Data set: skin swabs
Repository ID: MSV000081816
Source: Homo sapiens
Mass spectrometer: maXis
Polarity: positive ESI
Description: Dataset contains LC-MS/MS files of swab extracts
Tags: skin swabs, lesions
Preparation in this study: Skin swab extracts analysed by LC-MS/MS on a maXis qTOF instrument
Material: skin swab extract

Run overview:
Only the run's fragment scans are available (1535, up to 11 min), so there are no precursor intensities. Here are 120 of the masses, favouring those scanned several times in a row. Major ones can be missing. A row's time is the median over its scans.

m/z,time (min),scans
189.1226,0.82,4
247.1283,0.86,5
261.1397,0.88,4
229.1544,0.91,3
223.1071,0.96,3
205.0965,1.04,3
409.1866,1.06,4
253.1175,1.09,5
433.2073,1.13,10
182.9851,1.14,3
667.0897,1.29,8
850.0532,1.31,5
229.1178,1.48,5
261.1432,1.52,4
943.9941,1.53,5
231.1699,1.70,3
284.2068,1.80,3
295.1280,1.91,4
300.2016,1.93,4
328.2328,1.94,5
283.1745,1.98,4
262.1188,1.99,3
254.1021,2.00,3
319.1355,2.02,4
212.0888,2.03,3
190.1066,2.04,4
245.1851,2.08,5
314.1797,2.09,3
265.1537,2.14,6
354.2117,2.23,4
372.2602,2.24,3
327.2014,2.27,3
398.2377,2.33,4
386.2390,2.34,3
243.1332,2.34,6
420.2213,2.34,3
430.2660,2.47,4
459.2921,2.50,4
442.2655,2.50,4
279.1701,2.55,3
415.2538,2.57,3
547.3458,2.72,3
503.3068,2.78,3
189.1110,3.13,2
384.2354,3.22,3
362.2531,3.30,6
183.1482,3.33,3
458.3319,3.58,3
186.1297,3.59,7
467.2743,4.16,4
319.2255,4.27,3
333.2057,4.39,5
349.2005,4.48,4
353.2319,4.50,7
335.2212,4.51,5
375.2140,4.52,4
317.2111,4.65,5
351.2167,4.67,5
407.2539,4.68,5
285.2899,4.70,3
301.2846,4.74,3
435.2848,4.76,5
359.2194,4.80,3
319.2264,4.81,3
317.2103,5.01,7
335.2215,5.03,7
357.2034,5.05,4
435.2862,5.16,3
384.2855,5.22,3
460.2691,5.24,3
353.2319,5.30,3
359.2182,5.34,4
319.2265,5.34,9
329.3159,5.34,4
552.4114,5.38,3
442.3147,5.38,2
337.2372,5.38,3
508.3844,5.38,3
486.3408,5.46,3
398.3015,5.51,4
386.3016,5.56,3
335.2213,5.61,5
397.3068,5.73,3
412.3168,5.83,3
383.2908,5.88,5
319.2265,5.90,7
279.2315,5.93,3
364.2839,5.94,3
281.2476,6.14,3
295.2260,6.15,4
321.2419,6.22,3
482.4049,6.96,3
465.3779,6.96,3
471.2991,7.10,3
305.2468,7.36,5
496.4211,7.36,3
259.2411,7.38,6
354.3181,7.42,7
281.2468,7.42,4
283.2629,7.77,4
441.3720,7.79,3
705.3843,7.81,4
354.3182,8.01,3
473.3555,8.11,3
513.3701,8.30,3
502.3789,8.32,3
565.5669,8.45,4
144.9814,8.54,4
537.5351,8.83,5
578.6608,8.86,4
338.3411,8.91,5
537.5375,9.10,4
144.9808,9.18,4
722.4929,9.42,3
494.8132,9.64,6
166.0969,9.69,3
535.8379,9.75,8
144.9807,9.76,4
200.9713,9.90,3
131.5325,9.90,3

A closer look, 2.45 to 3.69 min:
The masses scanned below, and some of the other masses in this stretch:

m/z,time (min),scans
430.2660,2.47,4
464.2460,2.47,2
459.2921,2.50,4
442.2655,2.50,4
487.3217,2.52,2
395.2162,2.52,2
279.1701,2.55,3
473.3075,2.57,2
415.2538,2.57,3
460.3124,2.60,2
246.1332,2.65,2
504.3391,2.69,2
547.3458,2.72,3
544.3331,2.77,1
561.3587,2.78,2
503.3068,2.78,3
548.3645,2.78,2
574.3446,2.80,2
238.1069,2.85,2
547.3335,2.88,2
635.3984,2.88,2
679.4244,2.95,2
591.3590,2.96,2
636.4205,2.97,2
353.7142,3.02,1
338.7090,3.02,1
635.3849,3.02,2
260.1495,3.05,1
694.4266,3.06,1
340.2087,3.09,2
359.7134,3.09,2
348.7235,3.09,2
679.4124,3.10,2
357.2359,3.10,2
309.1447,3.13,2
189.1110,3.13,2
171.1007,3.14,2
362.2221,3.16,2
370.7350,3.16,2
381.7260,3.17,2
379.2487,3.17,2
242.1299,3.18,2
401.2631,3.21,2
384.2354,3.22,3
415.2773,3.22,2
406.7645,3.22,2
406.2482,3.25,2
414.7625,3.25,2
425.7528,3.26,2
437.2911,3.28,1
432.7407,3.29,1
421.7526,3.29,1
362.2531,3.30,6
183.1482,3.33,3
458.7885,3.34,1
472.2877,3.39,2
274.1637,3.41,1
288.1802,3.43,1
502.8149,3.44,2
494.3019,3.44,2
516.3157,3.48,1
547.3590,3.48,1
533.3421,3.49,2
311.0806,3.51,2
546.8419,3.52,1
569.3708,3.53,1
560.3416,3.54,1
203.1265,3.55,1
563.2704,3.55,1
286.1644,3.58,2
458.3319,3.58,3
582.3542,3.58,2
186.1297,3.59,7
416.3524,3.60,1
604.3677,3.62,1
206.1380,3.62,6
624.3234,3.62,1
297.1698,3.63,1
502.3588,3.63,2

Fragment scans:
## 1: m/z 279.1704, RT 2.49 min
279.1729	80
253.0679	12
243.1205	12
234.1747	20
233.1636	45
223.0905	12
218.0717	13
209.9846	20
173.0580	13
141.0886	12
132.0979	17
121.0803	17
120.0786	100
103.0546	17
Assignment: C15H23N2O3+; most likely C15H22N2O3 as [M+H]+. No structure assigned. Class: Carboxylic acids and derivatives.
Peak assignments:
103.0546 C8H7+
233.1636 C14H21N2O+
279.1729 C15H23N2O3+ (precursor)

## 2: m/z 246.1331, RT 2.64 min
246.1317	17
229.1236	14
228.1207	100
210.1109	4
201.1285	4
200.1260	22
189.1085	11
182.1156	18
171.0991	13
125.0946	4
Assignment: Tentative composition C11H20NO5+. This ion alone may not settle the call.
Peak assignments:
125.0946 C8H13O+
182.1156 C10H16NO2+
200.1260 C10H18NO3+
228.1207 C11H18NO4+
246.1317 C11H20NO5+ (precursor)

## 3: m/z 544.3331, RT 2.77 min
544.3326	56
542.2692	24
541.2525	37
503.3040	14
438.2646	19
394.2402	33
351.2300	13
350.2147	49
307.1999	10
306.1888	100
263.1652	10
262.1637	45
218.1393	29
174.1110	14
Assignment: Ion formula C24H50NO12+; adduct and structure open. This ion alone may not settle the call.
Peak assignments:
174.1110 C8H16NO3+
218.1393 C10H20NO4+
262.1637 C12H24NO5+
306.1888 C14H28NO6+
350.2147 C16H32NO7+
394.2402 C18H36NO8+
438.2646 C20H40NO9+
503.3040 C22H47O12+
544.3326 C24H50NO12+ (precursor)

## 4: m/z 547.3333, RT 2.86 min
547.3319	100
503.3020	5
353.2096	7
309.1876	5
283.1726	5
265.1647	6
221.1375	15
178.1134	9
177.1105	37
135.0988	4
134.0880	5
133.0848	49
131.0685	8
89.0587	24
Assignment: Ion formula C24H51O13+; adduct and structure open. Class: Organooxygen compounds.
Peak assignments:
89.0587 C4H9O2+
131.0685 C6H11O3+
133.0848 C6H13O3+
177.1105 C8H17O4+
221.1375 C10H21O5+
265.1647 C12H25O6+
283.1726 C12H27O7+
309.1876 C14H29O7+
503.3020 C22H47O12+
547.3319 C24H51O13+ (precursor)

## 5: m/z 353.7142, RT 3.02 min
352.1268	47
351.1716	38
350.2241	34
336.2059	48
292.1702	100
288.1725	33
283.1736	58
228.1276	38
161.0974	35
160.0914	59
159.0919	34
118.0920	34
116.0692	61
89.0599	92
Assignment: Small ions: 116.0692 C5H10NO2+, 89.0599 C4H9O2+. No formula scored well. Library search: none.

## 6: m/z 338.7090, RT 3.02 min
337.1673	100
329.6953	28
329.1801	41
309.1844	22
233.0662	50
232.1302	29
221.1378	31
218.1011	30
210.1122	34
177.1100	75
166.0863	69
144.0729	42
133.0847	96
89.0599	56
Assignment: Small ions: 89.0599 C4H9O2+. No formula scored well. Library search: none.

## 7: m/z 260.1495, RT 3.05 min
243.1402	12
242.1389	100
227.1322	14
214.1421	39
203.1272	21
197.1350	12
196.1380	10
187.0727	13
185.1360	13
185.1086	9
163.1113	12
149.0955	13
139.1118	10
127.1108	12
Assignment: C12H22NO5+; most likely C12H21NO5 as [M+H]+. No structure assigned.
Peak assignments:
127.1108 C8H15O+
139.1118 C9H15O+
149.0955 C10H13O+
163.1113 C11H15O+
203.1272 C10H19O4+
214.1421 C11H20NO3+
242.1389 C12H20NO4+

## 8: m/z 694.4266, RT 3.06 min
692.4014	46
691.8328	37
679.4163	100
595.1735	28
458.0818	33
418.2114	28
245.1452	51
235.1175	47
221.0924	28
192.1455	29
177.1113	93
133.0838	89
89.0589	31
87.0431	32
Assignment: Small ions: 89.0589 C4H9O2+, 87.0431 C4H7O2+. No formula scored well. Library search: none.

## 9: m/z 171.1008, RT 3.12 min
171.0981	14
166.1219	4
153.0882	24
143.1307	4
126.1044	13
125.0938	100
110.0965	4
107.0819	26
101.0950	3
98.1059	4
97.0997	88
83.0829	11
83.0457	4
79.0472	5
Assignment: Ion formula C9H15O3+; adduct and structure open. A better scan would help confirm this.

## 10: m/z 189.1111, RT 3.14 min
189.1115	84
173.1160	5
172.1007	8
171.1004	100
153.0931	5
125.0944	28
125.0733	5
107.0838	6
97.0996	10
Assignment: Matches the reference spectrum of Azelaic acid. Formula C9H16O4, ion [M+H]+, structure O=C(O)CCCCCCCC(=O)O. Lipid shorthand: FA 9:1;O2.
Peak assignments:
97.0996 C7H13+
107.0838 C8H11+
125.0944 C8H13O+
171.1004 C9H15O3+
189.1115 C9H17O4+ (precursor)

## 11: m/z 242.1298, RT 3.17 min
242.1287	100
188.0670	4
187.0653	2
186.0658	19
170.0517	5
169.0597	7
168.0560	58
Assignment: C13H20ClNO, seen as [M+H]+; assigned to threo-Dihydrobupropion, CC(NC(C)(C)C)C(O)c1cccc(Cl)c1.
Structure candidates for C13H20ClNO [M+H]+, most likely first:
threo-Dihydrobupropion, CC(NC(C)(C)C)C(O)c1cccc(Cl)c1: 0.95
other: 0.05
Peak assignments:
168.0560 C9H11ClN+
186.0658 C9H13ClNO+
242.1287 C13H21ClNO+ (precursor)

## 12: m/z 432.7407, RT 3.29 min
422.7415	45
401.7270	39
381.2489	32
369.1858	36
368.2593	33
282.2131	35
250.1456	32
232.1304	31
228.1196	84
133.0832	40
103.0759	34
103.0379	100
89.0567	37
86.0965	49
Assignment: Small ions: 103.0379 C4H7O3+, 86.0965 C5H12N+. No formula scored well. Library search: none.

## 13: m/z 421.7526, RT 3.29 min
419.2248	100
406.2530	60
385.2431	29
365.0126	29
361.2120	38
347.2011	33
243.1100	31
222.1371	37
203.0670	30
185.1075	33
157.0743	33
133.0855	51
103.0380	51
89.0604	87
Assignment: Small ions: 103.0380 C4H7O3+, 89.0604 C4H9O2+. No formula scored well. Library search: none.

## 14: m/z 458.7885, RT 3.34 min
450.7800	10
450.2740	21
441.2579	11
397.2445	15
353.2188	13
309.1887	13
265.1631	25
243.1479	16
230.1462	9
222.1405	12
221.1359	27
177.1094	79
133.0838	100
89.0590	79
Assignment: Small ions: 89.0590 C4H9O2+. No formula scored well. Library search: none.

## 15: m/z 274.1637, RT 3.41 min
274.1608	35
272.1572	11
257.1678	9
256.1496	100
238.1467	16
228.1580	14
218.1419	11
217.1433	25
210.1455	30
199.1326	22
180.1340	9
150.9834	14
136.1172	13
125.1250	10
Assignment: Precursor loses CH2O2 to 228.1580, CH2O2 + H2O to 210.1455, C2H5NO2 to 199.1326. No formula scored well. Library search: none.

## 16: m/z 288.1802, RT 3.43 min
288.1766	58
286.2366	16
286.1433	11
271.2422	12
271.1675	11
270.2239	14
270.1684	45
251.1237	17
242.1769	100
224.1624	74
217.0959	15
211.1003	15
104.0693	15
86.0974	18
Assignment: C14H26NO5+; most likely C14H25NO5 as [M+H]+. No structure assigned.
Peak assignments:
86.0974 C5H12N+
104.0693 C4H10NO2+
224.1624 C13H22NO2+
242.1769 C13H24NO3+
270.1684 C14H24NO4+

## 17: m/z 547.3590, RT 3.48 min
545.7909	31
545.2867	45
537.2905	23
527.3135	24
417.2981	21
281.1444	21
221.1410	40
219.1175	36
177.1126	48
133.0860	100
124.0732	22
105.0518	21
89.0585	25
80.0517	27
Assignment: Small ions: 89.0585 C4H9O2+. No formula scored well. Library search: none.

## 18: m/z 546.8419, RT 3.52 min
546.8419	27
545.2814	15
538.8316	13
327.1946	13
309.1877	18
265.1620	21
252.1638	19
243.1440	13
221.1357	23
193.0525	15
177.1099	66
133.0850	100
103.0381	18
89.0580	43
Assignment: Small ions: 103.0381 C4H7O3+, 89.0580 C4H9O2+. No formula scored well. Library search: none.

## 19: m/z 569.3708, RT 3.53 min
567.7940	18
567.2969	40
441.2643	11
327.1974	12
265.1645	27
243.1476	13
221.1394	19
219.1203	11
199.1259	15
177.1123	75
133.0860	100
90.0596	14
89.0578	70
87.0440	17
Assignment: Small ions: 89.0578 C4H9O2+, 87.0440 C4H7O2+. No formula scored well. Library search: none.

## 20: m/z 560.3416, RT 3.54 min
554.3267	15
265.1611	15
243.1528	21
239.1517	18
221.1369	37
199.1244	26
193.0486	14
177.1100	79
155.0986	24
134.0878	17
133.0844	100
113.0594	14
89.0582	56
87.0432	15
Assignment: Small ions: 89.0582 C4H9O2+, 87.0432 C4H7O2+. No formula scored well. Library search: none.

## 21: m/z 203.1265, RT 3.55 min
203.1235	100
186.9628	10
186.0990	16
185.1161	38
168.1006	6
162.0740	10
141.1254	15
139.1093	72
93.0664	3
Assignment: Precursor loses NH3 to 186.0990, H2O to 185.1161, CH2O2 + H2O to 139.1093. No formula scored well. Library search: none.

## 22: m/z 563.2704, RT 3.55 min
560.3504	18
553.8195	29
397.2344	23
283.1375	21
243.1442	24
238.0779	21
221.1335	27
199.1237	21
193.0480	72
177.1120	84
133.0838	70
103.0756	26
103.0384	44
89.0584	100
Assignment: Tentative composition C26H43O13+. This ion alone may not settle the call.
Peak assignments:
89.0584 C4H9O2+
103.0384 C4H7O3+
103.0756 C5H11O2+
177.1120 C8H17O4+
193.0480 C10H9O4+
221.1335 C17H17+
283.1375 C11H23O8+
397.2344 C25H33O4+

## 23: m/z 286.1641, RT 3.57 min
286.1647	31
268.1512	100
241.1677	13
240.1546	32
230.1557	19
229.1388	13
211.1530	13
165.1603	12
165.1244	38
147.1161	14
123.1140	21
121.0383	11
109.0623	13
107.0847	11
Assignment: Ion formula C14H24NO5+; adduct and structure open.

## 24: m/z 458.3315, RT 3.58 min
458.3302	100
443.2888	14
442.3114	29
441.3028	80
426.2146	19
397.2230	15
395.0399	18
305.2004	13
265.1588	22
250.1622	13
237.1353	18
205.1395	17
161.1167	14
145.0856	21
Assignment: Precursor loses NH3 to 441.3028. No formula scored well. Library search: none.

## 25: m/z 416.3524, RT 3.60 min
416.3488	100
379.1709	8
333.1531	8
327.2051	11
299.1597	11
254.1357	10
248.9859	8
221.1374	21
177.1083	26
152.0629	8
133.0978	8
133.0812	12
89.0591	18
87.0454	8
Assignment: Small ions: 89.0591 C4H9O2+, 87.0454 C4H7O2+. No formula scored well. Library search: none.

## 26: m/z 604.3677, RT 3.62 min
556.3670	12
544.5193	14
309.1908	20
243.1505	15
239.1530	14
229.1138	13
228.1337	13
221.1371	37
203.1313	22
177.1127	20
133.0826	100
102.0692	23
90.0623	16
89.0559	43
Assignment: Tentative composition C30H54NO11+. Some main peaks are unassigned, so the spectrum may be mixed.

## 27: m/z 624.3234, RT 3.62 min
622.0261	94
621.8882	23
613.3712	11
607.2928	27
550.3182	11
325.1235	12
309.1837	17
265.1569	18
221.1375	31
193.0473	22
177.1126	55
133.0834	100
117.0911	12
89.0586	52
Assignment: Tentative composition C28H50NO14+. This ion alone may not settle the call.
Peak assignments:
89.0586 C4H9O2+
117.0911 C6H13O2+
177.1126 C8H17O4+
193.0473 C10H9O4+
221.1375 C10H21O5+
265.1569 C19H21O+
309.1837 C21H25O2+
325.1235 C23H17O2+
550.3182 C26H48NO11+
607.2928 C28H47O14+

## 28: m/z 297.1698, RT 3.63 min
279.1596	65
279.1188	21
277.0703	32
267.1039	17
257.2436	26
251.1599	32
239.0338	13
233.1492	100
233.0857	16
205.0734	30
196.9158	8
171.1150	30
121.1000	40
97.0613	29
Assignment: Tentative composition C16H25O5+.

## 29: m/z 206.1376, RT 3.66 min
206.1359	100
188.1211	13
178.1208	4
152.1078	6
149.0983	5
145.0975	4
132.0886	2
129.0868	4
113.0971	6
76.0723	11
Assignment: Ion formula C9H20NO4+; adduct and structure open. A better scan would help confirm this.

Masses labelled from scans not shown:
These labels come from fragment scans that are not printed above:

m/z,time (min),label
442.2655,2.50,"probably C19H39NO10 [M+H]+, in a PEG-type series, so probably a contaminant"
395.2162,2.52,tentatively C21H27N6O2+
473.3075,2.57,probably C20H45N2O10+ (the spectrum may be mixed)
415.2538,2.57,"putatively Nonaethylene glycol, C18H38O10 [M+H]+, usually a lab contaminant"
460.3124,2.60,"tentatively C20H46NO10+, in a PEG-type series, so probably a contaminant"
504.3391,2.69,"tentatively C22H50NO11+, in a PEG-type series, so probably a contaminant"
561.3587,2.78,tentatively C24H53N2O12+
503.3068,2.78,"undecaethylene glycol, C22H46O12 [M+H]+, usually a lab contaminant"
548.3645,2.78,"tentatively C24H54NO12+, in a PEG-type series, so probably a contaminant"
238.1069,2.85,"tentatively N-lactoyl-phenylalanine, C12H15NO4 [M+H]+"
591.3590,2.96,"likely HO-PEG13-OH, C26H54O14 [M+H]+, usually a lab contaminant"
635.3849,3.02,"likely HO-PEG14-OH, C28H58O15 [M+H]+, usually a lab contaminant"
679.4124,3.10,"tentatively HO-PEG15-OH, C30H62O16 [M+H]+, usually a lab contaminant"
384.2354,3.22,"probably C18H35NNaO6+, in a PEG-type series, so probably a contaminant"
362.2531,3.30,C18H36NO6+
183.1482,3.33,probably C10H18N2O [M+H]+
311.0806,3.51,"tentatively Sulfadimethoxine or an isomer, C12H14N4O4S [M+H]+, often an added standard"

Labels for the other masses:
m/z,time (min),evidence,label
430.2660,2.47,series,"probably a PEG-type polymer or detergent, in a series with steps of C2H4O"
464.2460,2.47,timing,"probably [M+Na]+ of the molecule that gives 442.2655 (C19H39NO10), in a PEG-type series, so probably a contaminant"
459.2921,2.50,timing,"probably [M+NH4]+ of the molecule that gives 442.2655 (C19H39NO10), in a PEG-type series, so probably a contaminant"
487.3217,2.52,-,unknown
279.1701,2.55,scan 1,probably C15H22N2O3 [M+H]+
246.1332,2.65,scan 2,tentatively C11H20NO5+
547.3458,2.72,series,"probably a PEG-type polymer or detergent, in a series with steps of C2H4O"
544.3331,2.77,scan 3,probably C24H50NO12+
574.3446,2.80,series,"probably a PEG-type polymer or detergent, in a series with steps of C2H4O"
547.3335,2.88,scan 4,"C24H51O13+, in a PEG-type series, so probably a contaminant"
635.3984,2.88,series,"probably a PEG-type polymer or detergent, in a series with steps of C2H4O"
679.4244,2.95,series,"probably a PEG-type polymer or detergent, in a series with steps of C2H4O"
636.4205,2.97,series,"probably a PEG-type polymer or detergent, in a series with steps of C2H4O"
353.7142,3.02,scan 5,unknown
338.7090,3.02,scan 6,unknown
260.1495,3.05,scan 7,probably C12H21NO5 [M+H]+
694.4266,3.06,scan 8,unknown
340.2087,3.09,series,"probably a PEG-type polymer or detergent, in a series with steps of C2H4O"
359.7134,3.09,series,"probably a PEG-type polymer or detergent, in a series with steps of C2H4O"
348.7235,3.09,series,"probably a PEG-type polymer or detergent, in a series with steps of C2H4O"
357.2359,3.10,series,"probably a PEG-type polymer or detergent, in a series with steps of C2H4O"
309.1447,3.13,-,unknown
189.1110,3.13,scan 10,"putatively Azelaic acid, C9H16O4 [M+H]+"
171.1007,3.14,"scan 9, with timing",probably [M+H-H2O]+ of the molecule that gives 189.1110 (putatively Azelaic acid)
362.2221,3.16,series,"probably a PEG-type polymer or detergent, in a series with steps of C2H4O"
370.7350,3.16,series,"probably a PEG-type polymer or detergent, in a series with steps of C2H4O"
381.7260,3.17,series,"probably a PEG-type polymer or detergent, in a series with steps of C2H4O"
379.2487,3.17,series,"probably a PEG-type polymer or detergent, in a series with steps of C2H4O"
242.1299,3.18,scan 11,"threo-Dihydrobupropion, C13H20ClNO [M+H]+"
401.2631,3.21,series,"probably a PEG-type polymer or detergent, in a series with steps of C2H4O"
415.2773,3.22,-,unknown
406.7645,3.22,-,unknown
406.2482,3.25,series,"probably a PEG-type polymer or detergent, in a series with steps of C2H4O"
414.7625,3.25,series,"probably a PEG-type polymer or detergent, in a series with steps of C2H4O"
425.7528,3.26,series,"probably a PEG-type polymer or detergent, in a series with steps of C2H4O"
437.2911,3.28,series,"probably a PEG-type polymer or detergent, in a series with steps of C2H4O"
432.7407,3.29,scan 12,unknown
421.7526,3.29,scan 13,unknown
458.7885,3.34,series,"probably a PEG-type polymer or detergent, in a series with steps of C2H4O"
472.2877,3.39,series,"probably a PEG-type polymer or detergent, in a series with steps of C2H4O"
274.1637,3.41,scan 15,unknown
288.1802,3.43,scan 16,probably C14H25NO5 [M+H]+
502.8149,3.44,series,"probably a PEG-type polymer or detergent, in a series with steps of C2H4O"
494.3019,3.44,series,"probably a PEG-type polymer or detergent, in a series with steps of C2H4O"
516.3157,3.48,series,"probably a PEG-type polymer or detergent, in a series with steps of C2H4O"
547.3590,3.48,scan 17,unknown
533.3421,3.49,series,"probably a PEG-type polymer or detergent, in a series with steps of C2H4O"
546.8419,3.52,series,"probably a PEG-type polymer or detergent, in a series with steps of C2H4O"
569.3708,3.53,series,"probably a PEG-type polymer or detergent, in a series with steps of C2H4O"
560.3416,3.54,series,"probably a PEG-type polymer or detergent, in a series with steps of C2H4O"
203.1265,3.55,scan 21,unknown
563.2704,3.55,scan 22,tentatively C26H43O13+
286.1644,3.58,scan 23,probably C14H24NO5+
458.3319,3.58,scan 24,unknown
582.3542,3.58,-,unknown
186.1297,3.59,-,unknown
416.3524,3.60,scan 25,unknown
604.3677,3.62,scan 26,"tentatively C30H54NO11+ (the spectrum may be mixed), in a PEG-type series, so probably a contaminant"
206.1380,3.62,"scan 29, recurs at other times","probably C9H20NO4+ (perhaps background, or a peak's tail)"
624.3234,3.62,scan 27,tentatively C28H50NO14+
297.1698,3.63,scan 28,tentatively C16H25O5+
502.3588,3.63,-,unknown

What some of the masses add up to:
- At 2.50 min, 3 masses probably come from one molecule, C19H39NO10, in a PEG-type series, so probably a contaminant: 442.2655 [M+H]+, 464.2460 [M+Na]+ and 459.2921 [M+NH4]+.
- At 3.13 min, 2 masses probably come from one molecule, putatively Azelaic acid (C9H16O4): 189.1110 [M+H]+ and 171.1007 [M+H-H2O]+.